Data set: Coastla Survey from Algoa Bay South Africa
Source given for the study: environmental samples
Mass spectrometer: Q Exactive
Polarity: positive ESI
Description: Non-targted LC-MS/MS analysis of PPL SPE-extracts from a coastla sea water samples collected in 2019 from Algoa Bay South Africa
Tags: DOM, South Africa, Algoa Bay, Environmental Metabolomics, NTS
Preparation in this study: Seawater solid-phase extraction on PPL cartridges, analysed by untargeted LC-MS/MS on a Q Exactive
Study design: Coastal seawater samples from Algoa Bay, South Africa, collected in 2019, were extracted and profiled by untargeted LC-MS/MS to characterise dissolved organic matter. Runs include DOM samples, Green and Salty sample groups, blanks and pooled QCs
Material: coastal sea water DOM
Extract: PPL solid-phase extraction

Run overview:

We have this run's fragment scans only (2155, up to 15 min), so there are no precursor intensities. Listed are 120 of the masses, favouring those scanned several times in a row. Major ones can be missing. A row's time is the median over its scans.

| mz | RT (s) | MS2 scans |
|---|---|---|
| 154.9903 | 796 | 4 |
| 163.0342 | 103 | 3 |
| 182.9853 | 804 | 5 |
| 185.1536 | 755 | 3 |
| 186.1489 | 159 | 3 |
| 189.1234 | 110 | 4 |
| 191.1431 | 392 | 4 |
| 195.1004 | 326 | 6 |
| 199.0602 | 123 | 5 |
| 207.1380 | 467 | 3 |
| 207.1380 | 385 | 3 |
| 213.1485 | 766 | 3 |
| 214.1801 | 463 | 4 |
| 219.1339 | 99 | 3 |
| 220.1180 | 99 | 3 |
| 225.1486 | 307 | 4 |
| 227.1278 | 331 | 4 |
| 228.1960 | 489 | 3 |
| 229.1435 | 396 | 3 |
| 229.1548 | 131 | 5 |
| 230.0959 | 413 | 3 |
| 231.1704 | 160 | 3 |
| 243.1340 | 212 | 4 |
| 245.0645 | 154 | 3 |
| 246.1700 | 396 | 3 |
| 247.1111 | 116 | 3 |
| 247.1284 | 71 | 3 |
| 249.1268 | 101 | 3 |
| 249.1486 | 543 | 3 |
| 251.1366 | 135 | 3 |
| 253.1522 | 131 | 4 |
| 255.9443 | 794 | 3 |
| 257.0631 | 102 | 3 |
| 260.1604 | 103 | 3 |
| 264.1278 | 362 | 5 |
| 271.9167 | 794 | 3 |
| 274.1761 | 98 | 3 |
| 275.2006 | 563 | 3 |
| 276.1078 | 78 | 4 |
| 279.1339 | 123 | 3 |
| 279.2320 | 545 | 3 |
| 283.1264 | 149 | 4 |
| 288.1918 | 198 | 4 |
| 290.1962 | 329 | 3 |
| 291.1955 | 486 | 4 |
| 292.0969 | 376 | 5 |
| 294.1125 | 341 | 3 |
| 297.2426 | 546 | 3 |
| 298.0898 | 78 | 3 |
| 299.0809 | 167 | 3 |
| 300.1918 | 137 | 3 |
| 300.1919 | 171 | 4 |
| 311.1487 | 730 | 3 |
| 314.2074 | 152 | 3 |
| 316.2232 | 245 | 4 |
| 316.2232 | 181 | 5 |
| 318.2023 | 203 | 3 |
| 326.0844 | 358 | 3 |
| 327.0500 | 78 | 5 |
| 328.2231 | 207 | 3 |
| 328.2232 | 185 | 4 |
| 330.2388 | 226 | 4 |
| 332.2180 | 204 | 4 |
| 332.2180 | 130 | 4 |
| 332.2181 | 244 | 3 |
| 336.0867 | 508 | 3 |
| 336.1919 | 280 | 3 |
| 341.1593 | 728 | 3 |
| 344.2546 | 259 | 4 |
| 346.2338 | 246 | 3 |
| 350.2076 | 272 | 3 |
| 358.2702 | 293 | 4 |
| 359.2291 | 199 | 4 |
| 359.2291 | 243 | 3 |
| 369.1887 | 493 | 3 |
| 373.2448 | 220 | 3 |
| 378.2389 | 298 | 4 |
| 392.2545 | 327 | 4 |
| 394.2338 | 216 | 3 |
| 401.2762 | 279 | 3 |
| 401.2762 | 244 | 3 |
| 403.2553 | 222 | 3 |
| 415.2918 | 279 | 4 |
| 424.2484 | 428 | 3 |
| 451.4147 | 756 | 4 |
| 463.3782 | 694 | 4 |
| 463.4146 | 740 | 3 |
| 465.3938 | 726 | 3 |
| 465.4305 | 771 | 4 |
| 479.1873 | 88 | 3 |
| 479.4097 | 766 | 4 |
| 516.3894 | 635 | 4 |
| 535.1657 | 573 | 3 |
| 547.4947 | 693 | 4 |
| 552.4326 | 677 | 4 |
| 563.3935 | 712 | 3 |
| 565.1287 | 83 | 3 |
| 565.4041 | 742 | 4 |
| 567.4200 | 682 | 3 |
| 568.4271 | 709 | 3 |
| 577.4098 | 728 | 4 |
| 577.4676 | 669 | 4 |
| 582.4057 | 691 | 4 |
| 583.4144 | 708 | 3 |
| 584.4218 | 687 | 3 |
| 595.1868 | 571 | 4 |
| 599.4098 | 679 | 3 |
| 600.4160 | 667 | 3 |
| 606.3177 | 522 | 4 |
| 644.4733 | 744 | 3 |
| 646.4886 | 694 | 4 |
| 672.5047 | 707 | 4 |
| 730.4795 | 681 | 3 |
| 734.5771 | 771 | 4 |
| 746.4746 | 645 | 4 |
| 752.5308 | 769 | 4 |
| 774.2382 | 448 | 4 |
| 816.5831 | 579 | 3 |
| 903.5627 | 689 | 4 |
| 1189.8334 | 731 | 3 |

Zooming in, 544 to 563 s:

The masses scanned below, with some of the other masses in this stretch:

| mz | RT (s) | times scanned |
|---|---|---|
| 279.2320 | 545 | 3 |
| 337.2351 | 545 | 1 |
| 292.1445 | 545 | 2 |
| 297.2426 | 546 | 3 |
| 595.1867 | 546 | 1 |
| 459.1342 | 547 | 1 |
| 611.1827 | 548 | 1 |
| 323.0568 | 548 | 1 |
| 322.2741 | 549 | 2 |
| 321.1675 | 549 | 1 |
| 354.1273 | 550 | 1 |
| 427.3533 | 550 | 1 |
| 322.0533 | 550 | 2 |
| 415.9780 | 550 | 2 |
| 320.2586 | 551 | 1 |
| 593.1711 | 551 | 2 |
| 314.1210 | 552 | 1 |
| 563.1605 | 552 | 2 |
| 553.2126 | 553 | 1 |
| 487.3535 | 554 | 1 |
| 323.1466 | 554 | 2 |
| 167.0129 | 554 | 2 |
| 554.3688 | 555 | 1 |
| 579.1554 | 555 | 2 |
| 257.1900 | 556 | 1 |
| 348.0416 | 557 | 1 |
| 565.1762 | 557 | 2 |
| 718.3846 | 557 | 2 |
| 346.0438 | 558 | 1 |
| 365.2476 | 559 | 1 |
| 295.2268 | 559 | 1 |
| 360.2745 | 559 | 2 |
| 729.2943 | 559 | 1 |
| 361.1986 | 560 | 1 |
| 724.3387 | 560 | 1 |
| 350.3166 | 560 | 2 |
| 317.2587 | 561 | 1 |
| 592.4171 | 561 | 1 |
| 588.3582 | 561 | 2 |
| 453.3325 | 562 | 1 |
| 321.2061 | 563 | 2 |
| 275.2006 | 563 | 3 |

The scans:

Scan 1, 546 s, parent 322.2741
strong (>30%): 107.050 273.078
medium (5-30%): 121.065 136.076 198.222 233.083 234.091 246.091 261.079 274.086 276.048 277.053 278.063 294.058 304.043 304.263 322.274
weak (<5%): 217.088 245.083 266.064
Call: [M+H]+ of C20H35NO2; a weak lead is Vitroprocine C, CCCCCCCCCCCC(O)C(N)Cc1ccc(O)cc1 or something close to it. Confidence 0.51.
Possible structures for C20H35NO2 [M+H]+ (probability): Vitroprocine C, CCCCCCCCCCCC(O)C(N)Cc1ccc(O)cc1, p=0.41; not listed, p=0.59
Assigned peaks: 107.050 = C7H7O+; 121.065 = C8H9O+; 136.076 = C8H10NO+; 198.222 = C13H28N+; 304.263 = C20H34NO+ (H2O lost); 322.274 = C20H36NO2+ (precursor)

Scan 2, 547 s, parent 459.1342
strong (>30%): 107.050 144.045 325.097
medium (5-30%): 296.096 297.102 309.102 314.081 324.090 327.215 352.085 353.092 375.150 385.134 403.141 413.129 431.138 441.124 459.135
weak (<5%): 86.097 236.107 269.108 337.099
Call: Precursor ion composition C29H19N2O4+; no structure assigned.
Assigned peaks: 107.050 = C7H7O+; 144.045 = C9H6NO+; 269.108 = C19H13N2+; 297.102 = C20H13N2O+; 309.102 = C21H13N2O+; 314.081 = C20H12NO3+; 324.090 = C21H12N2O2+•; 325.097 = C21H13N2O2+; 337.099 = C22H13N2O2+; 353.092 = C22H13N2O3+; 375.150 = C26H19N2O+ (C3O3 lost); 385.134 = C27H17N2O+ (C2H2O3 lost); 413.129 = C28H17N2O2+ (CH2O2 lost); 441.124 = C29H17N2O3+ (H2O lost); 459.135 = C29H19N2O4+ (precursor)

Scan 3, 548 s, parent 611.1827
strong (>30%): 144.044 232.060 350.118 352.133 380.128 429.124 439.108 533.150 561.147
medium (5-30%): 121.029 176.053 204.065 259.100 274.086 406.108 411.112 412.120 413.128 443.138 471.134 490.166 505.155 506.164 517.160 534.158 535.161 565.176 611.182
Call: No annotation.

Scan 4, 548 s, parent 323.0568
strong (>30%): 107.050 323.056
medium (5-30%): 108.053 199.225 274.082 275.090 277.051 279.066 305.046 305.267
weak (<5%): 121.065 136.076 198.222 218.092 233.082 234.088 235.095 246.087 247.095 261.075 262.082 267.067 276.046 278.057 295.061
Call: Composition C18H12NO3S+; not identified further. What was isolated is the M+1 isotope of that ion.

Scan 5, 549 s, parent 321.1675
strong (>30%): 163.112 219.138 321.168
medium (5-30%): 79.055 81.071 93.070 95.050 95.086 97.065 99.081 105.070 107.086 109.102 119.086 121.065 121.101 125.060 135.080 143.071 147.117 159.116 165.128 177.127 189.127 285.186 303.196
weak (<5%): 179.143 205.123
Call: Tentatively Artemether, COC1OC2OC3(C)CCC4C(C)CCC(C1C)C24OO3 (C16H26O5, [M+Na]+). Confidence 0.58.
Possible structures for C16H26O5 [M+Na]+ (probability): Artemether, COC1OC2OC3(C)CCC4C(C)CCC(C1C)C24OO3, p=0.58; not listed, p=0.42
Assigned peaks: 79.055 = C6H7+; 81.071 = C6H9+; 93.070 = C7H9+; 95.050 = C6H7O+; 95.086 = C7H11+; 97.065 = C6H9O+; 99.081 = C6H11O+; 105.070 = C8H9+; 107.086 = C8H11+; 109.102 = C8H13+; 119.086 = C9H11+; 121.065 = C8H9O+; 121.101 = C9H13+; 125.060 = C7H9O2+; 135.080 = C9H11O+; 143.071 = C7H11O3+; 147.117 = C11H15+; 159.116 = C12H15+; 163.112 = C11H15O+; 165.128 = C11H17O+; 177.127 = C12H17O+; 179.143 = C12H19O+; 189.127 = C13H17O+; 205.123 = C13H17O2+; 219.138 = C14H19O2+; 321.168 = C16H26NaO5+ (precursor)

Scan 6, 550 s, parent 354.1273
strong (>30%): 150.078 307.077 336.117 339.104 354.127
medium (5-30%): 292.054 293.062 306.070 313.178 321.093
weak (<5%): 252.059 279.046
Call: C19H20N3O2S+; most likely C19H19N3O2S as [M+H]+. No structure assigned. Confidence 0.75.
Assigned peaks: 252.059 = C14H10N3S+; 292.054 = C16H10N3OS+; 293.062 = C16H11N3OS+•; 306.070 = C17H12N3OS+; 307.077 = C17H13N3OS+•; 321.093 = C18H15N3OS+•; 336.117 = C19H18N3OS+ (H2O lost); 339.104 = C18H17N3O2S+•; 354.127 = C19H20N3O2S+ (precursor)

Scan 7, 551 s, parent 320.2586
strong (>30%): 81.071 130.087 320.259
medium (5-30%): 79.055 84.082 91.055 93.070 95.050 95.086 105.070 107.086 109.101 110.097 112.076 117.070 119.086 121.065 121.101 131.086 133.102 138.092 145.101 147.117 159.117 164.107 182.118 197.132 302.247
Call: Composition C20H34NO2+; not identified further. Confidence 1.00.
Assigned peaks: 79.055 = C6H7+; 81.071 = C6H9+; 84.082 = C5H10N+; 91.055 = C7H7+; 93.070 = C7H9+; 95.050 = C6H7O+; 95.086 = C7H11+; 105.070 = C8H9+; 107.086 = C8H11+; 109.101 = C8H13+; 110.097 = C7H12N+; 112.076 = C6H10NO+; 117.070 = C9H9+; 119.086 = C9H11+; 121.065 = C8H9O+; 121.101 = C9H13+; 130.087 = C6H12NO2+; 131.086 = C10H11+; 133.102 = C10H13+; 138.092 = C8H12NO+; 145.101 = C11H13+; 147.117 = C11H15+; 159.117 = C12H15+; 164.107 = C10H14NO+; 182.118 = C10H16NO2+; 320.259 = C20H34NO2+ (precursor)

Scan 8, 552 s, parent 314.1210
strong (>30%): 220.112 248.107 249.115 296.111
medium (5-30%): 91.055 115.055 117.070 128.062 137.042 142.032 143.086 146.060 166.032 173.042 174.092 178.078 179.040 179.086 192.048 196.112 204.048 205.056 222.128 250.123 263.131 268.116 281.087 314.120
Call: C18H20NO2S+; most likely C18H19NO2S as [M+H]+. No structure assigned. Confidence 0.90.
Assigned peaks: 91.055 = C7H7+; 115.055 = C9H7+; 117.070 = C9H9+; 128.062 = C10H8+•; 137.042 = C8H9S+; 142.032 = C6H8NOS+; 143.086 = C11H11+; 146.060 = C9H8NO+; 166.032 = C8H8NOS+; 173.042 = C11H9S+; 174.092 = C11H12NO+; 179.040 = C9H9NOS+•; 179.086 = C14H11+; 192.048 = C10H10NOS+; 196.112 = C14H14N+; 204.048 = C11H10NOS+; 205.056 = C11H11NOS+•; 220.112 = C16H14N+ (C2H6O2S lost); 222.128 = C16H16N+ (C2H4O2S lost); 248.107 = C17H14NO+; 249.115 = C17H15NO+•; 250.123 = C17H16NO+ (CH4OS lost); 268.116 = C17H18NS+ (CH2O2 lost); 281.087 = C17H15NOS+•; 296.111 = C18H18NOS+ (H2O lost); 314.120 = C18H20NO2S+ (precursor)

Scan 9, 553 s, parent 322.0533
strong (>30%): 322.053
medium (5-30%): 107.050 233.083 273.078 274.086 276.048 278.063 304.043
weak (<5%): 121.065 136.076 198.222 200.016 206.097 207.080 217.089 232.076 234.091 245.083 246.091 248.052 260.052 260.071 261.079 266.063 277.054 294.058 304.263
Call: Composition C18H12NO3S+; not identified further. Confidence 0.99.
Assigned peaks: 200.016 = C11H6NOS+; 206.097 = C15H12N+; 207.080 = C15H11O+; 217.089 = C16H11N+•; 232.076 = C16H10NO+ (C2H2O2S lost); 233.083 = C16H11NO+•; 234.091 = C16H12NO+ (C2O2S lost); 245.083 = C17H11NO+•; 246.091 = C17H12NO+ (CO2S lost); 260.071 = C17H10NO2+ (CH2OS lost); 261.079 = C17H11NO2+•; 266.063 = C16H12NOS+ (C2O2 lost); 273.078 = C18H11NO2+•; 274.086 = C18H12NO2+ (OS lost); 276.048 = C17H10NOS+ (CH2O2 lost); 278.063 = C17H12NOS+ (CO2 lost); 294.058 = C17H12NO2S+ (CO lost); 304.043 = C18H10NO2S+ (H2O lost); 322.053 = C18H12NO3S+ (precursor)

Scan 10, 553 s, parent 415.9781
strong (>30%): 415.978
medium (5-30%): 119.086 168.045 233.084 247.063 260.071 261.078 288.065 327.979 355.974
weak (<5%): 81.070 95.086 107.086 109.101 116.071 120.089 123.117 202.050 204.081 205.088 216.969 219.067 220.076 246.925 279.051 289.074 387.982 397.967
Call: Fragments with one fitting formula: 119.086 C9H11+, 116.071 C5H10NO2+, 109.101 C8H13+, 107.086 C8H11+, 95.086 C7H11+, 81.070 C6H9+.

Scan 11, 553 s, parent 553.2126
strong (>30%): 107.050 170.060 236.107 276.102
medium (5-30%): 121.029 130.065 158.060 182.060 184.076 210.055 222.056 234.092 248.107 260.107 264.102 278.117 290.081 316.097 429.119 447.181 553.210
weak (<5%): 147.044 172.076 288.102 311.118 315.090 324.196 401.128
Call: Fragments with one fitting formula: 158.060 C10H8NO+, 130.065 C9H8N+, 107.050 C7H7O+. Candidate ion formulas, none certain: C36H29N2O4+, score 0.42.

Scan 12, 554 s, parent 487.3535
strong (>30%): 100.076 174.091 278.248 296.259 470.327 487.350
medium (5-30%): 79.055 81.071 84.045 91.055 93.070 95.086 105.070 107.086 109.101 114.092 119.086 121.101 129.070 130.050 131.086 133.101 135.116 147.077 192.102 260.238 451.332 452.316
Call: Composition C29H47N2O4+; not identified further. Confidence 0.97.
Assigned peaks: 79.055 = C6H7+; 81.071 = C6H9+; 84.045 = C4H6NO+; 91.055 = C7H7+; 93.070 = C7H9+; 95.086 = C7H11+; 100.076 = C5H10NO+; 105.070 = C8H9+; 107.086 = C8H11+; 109.101 = C8H13+; 114.092 = C6H12NO+; 119.086 = C9H11+; 121.101 = C9H13+; 129.070 = C10H9+; 130.050 = C5H8NO3+; 131.086 = C10H11+; 133.101 = C10H13+; 135.116 = C10H15+; 147.077 = C5H11N2O3+; 174.091 = C11H12NO+; 192.102 = C11H14NO2+; 260.238 = C18H30N+; 278.248 = C18H32NO+; 296.259 = C18H34NO2+; 451.332 = C29H43N2O2+ (2 H2O lost); 452.316 = C29H42NO3+ (H2O + NH3 lost); 470.327 = C29H44NO4+ (NH3 lost); 487.350 = C29H47N2O4+ (precursor)

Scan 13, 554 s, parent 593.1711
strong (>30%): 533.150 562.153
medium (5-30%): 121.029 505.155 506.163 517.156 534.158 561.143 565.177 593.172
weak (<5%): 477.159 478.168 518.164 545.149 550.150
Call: Candidate ion formulas, none certain: C37H25N2O6+, score 0.12.

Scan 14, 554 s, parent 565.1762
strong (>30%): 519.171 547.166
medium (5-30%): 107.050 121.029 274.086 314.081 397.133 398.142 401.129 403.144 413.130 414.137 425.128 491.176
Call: C36H25N2O5+; most likely C36H24N2O5 as [M+H]+. No structure assigned. Confidence 0.91. Class: Indoles and derivatives.
Possible structures for C36H24N2O5 [M+H]+ (probability): O=C1C(=Cc2ccc(O)cc2)c2[nH]c3ccccc3c2C1=C1C(=O)C(O)(Cc2ccc(O)cc2)c2[nH]c3ccccc3c21, p=0.24; O=C1C(=Cc2ccc(O)cc2)c2[nH]c3ccccc3c2C1=C1C(=O)C(O)(C(O)c2ccccc2)c2[nH]c3ccccc3c21 (in silico), p=0.06; not listed, p=0.70
Assigned peaks: 107.050 = C7H7O+; 121.029 = C7H5O2+; 274.086 = C18H12NO2+; 314.081 = C20H12NO3+; 401.129 = C27H17N2O2+; 403.144 = C27H19N2O2+; 413.130 = C28H17N2O2+; 425.128 = C29H17N2O2+; 491.176 = C34H23N2O2+ (C2H2O3 lost); 519.171 = C35H23N2O3+ (CH2O2 lost); 547.166 = C36H23N2O4+ (H2O lost)

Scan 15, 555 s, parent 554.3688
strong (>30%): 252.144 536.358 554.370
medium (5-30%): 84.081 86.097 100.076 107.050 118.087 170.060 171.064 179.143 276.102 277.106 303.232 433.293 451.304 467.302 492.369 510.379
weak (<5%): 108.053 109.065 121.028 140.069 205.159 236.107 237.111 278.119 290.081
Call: Ion formula probably C30H52NO8+. Confidence 0.62.
Assigned peaks: 84.081 = C5H10N+; 86.097 = C5H12N+; 100.076 = C5H10NO+; 107.050 = C7H7O+; 109.065 = C7H9O+; 118.087 = C5H12NO2+; 121.028 = C7H5O2+; 170.060 = C11H8NO+; 179.143 = C12H19O+; 205.159 = C14H21O+; 236.107 = C16H14NO+; 252.144 = C10H22NO6+; 276.102 = C18H14NO2+; 278.119 = C18H16NO2+; 303.232 = C20H31O2+; 467.302 = C26H43O7+ (C4H9NO lost); 492.369 = C29H50NO5+ (CH2O3 lost); 510.379 = C29H52NO6+ (CO2 lost); 554.370 = C30H52NO8+ (precursor)

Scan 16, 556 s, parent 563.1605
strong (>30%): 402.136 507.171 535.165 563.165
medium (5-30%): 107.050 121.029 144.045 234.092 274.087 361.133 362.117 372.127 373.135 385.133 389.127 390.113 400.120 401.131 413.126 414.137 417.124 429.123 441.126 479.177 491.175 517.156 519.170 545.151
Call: Ion formula probably C36H23N2O5+. Confidence 0.62.
Assigned peaks: 107.050 = C7H7O+; 121.029 = C7H5O2+; 144.045 = C9H6NO+; 234.092 = C16H12NO+; 274.087 = C18H12NO2+; 362.117 = C25H16NO2+; 373.135 = C26H17N2O+; 390.113 = C26H16NO3+; 401.131 = C27H17N2O2+; 402.136 = C27H18N2O2+•; 417.124 = C27H17N2O3+; 429.123 = C28H17N2O3+; 441.126 = C29H17N2O3+; 479.177 = C33H23N2O2+ (C3O3 lost); 491.175 = C34H23N2O2+ (C2O3 lost); 507.171 = C34H23N2O3+ (C2O2 lost); 517.156 = C35H21N2O3+ (CH2O2 lost); 519.170 = C35H23N2O3+ (CO2 lost); 535.165 = C35H23N2O4+ (CO lost); 545.151 = C36H21N2O4+ (H2O lost); 563.165 = C36H23N2O5+ (precursor)

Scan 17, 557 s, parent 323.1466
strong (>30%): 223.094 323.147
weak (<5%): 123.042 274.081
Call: C15H24NaO6+; most likely C15H24O6 as [M+Na]+. No structure assigned. Confidence 0.90.
Assigned peaks: 123.042 = C5H8NaO2+; 223.094 = C10H16NaO4+; 323.147 = C15H24NaO6+ (precursor)

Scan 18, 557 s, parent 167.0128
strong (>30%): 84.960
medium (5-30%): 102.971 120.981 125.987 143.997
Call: Likely inorganic or metal-containing ion. Confidence 0.80.

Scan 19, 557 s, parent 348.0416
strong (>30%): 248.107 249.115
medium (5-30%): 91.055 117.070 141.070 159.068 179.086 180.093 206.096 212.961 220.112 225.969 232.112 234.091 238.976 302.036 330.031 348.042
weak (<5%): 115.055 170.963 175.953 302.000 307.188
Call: Neutral losses: H2O to 330.031, CH2O2 to 302.036. Fragments with one fitting formula: 141.070 C11H9+, 117.070 C9H9+, 91.055 C7H7+.

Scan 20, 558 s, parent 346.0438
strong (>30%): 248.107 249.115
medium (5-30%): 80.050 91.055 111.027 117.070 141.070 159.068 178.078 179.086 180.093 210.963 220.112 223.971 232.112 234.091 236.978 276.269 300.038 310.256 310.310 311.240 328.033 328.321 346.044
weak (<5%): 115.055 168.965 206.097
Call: C17H17BrNO2+; most likely C17H16BrNO2 as [M+H]+. No structure assigned. Confidence 0.87.
Assigned peaks: 80.050 = C5H6N+; 91.055 = C7H7+; 115.055 = C9H7+; 117.070 = C9H9+; 141.070 = C11H9+; 159.068 = C10H9NO+•; 168.965 = C7H6Br+; 179.086 = C14H11+; 206.097 = C15H12N+; 210.963 = C8H6BrNO+•; 220.112 = C16H14N+; 223.971 = C9H7BrNO+; 234.091 = C16H12NO+; 248.107 = C17H14NO+; 249.115 = C17H15NO+•; 300.038 = C16H15BrN+ (CH2O2 lost); 328.033 = C17H15BrNO+ (H2O lost); 346.044 = C17H17BrNO2+ (precursor)

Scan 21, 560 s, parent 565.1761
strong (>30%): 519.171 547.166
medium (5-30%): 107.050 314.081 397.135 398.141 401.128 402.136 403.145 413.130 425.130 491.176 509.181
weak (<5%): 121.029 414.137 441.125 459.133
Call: C36H25N2O5+; most likely C36H24N2O5 as [M+H]+. No structure assigned. Confidence 0.90.
Possible structures for C36H24N2O5 [M+H]+ (probability): O=C1C(=Cc2ccc(O)cc2)c2[nH]c3ccccc3c2C1=C1C(=O)C(O)(Cc2ccc(O)cc2)c2[nH]c3ccccc3c21, p=0.24; O=C1C(=Cc2ccc(O)cc2)c2[nH]c3ccccc3c2C1=C1C(=O)C(O)(C(O)c2ccccc2)c2[nH]c3ccccc3c21 (in silico), p=0.06; not listed, p=0.70
Assigned peaks: 107.050 = C7H7O+; 121.029 = C7H5O2+; 314.081 = C20H12NO3+; 397.135 = C28H17N2O+; 401.128 = C27H17N2O2+; 403.145 = C27H19N2O2+; 413.130 = C28H17N2O2+; 425.130 = C29H17N2O2+; 441.125 = C29H17N2O3+; 491.176 = C34H23N2O2+ (C2H2O3 lost); 519.171 = C35H23N2O3+ (CH2O2 lost); 547.166 = C36H23N2O4+ (H2O lost)

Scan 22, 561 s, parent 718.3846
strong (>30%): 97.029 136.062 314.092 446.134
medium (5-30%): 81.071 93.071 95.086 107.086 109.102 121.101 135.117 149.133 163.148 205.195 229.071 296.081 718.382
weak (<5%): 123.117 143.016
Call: Fragments with one fitting formula: 163.148 C12H19+, 149.133 C11H17+, 136.062 C5H6N5+, 135.117 C10H15+, 121.101 C9H13+, 109.102 C8H13+, 107.086 C8H11+, 97.029 C5H5O2+, 95.086 C7H11+, 93.071 C7H9+, 81.071 C6H9+.

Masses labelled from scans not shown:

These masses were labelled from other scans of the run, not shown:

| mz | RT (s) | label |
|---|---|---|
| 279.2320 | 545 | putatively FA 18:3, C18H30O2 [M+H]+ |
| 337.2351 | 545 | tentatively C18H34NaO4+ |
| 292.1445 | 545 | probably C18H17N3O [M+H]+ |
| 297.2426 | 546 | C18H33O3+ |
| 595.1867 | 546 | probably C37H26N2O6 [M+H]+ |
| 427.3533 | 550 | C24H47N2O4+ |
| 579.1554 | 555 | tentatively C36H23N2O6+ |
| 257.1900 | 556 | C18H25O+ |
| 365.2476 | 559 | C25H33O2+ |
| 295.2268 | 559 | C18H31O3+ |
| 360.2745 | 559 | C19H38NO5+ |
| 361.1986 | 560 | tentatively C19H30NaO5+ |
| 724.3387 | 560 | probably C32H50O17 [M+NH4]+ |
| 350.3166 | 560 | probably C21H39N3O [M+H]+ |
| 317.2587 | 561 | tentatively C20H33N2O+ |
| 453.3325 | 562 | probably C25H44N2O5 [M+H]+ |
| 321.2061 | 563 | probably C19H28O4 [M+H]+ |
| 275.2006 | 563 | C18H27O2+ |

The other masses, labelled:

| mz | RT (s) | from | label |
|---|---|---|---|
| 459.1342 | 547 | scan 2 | C29H19N2O4+ |
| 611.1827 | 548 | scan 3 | unknown |
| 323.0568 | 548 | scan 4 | perhaps an isotope peak of C18H12NO3S+ |
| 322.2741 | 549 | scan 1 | tentatively Vitroprocine C or an isomer, C20H35NO2 [M+H]+ |
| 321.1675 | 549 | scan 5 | tentatively Artemether, C16H26O5 [M+Na]+ |
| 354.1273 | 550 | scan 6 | probably C19H19N3O2S [M+H]+ |
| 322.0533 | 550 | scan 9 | C18H12NO3S+ |
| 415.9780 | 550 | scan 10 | unknown |
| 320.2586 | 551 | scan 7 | C20H34NO2+ |
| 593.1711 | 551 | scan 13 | unknown |
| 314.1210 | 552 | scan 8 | probably C18H19NO2S [M+H]+ |
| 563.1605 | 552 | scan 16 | tentatively C36H23N2O5+ |
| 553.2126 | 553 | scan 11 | unknown |
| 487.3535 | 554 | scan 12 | C29H47N2O4+ |
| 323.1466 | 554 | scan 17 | probably C15H24O6 [M+Na]+ |
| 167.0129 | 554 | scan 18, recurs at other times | probably an inorganic or metal-containing ion (perhaps background, or a peak's tail) |
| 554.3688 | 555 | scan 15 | tentatively C30H52NO8+ |
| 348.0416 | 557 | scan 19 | unknown |
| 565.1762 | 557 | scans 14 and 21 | probably C36H24N2O5 [M+H]+ |
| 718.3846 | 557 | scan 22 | unknown |
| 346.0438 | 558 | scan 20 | probably C17H16BrNO2 [M+H]+ |
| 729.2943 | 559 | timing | probably [M+Na]+ of the molecule that gives 724.3387 (C32H50O17) |
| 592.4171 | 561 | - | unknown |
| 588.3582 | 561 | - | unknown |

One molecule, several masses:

- At 560 s, 2 masses probably come from one molecule, C32H50O17: 724.3387 [M+NH4]+ and 729.2943 [M+Na]+.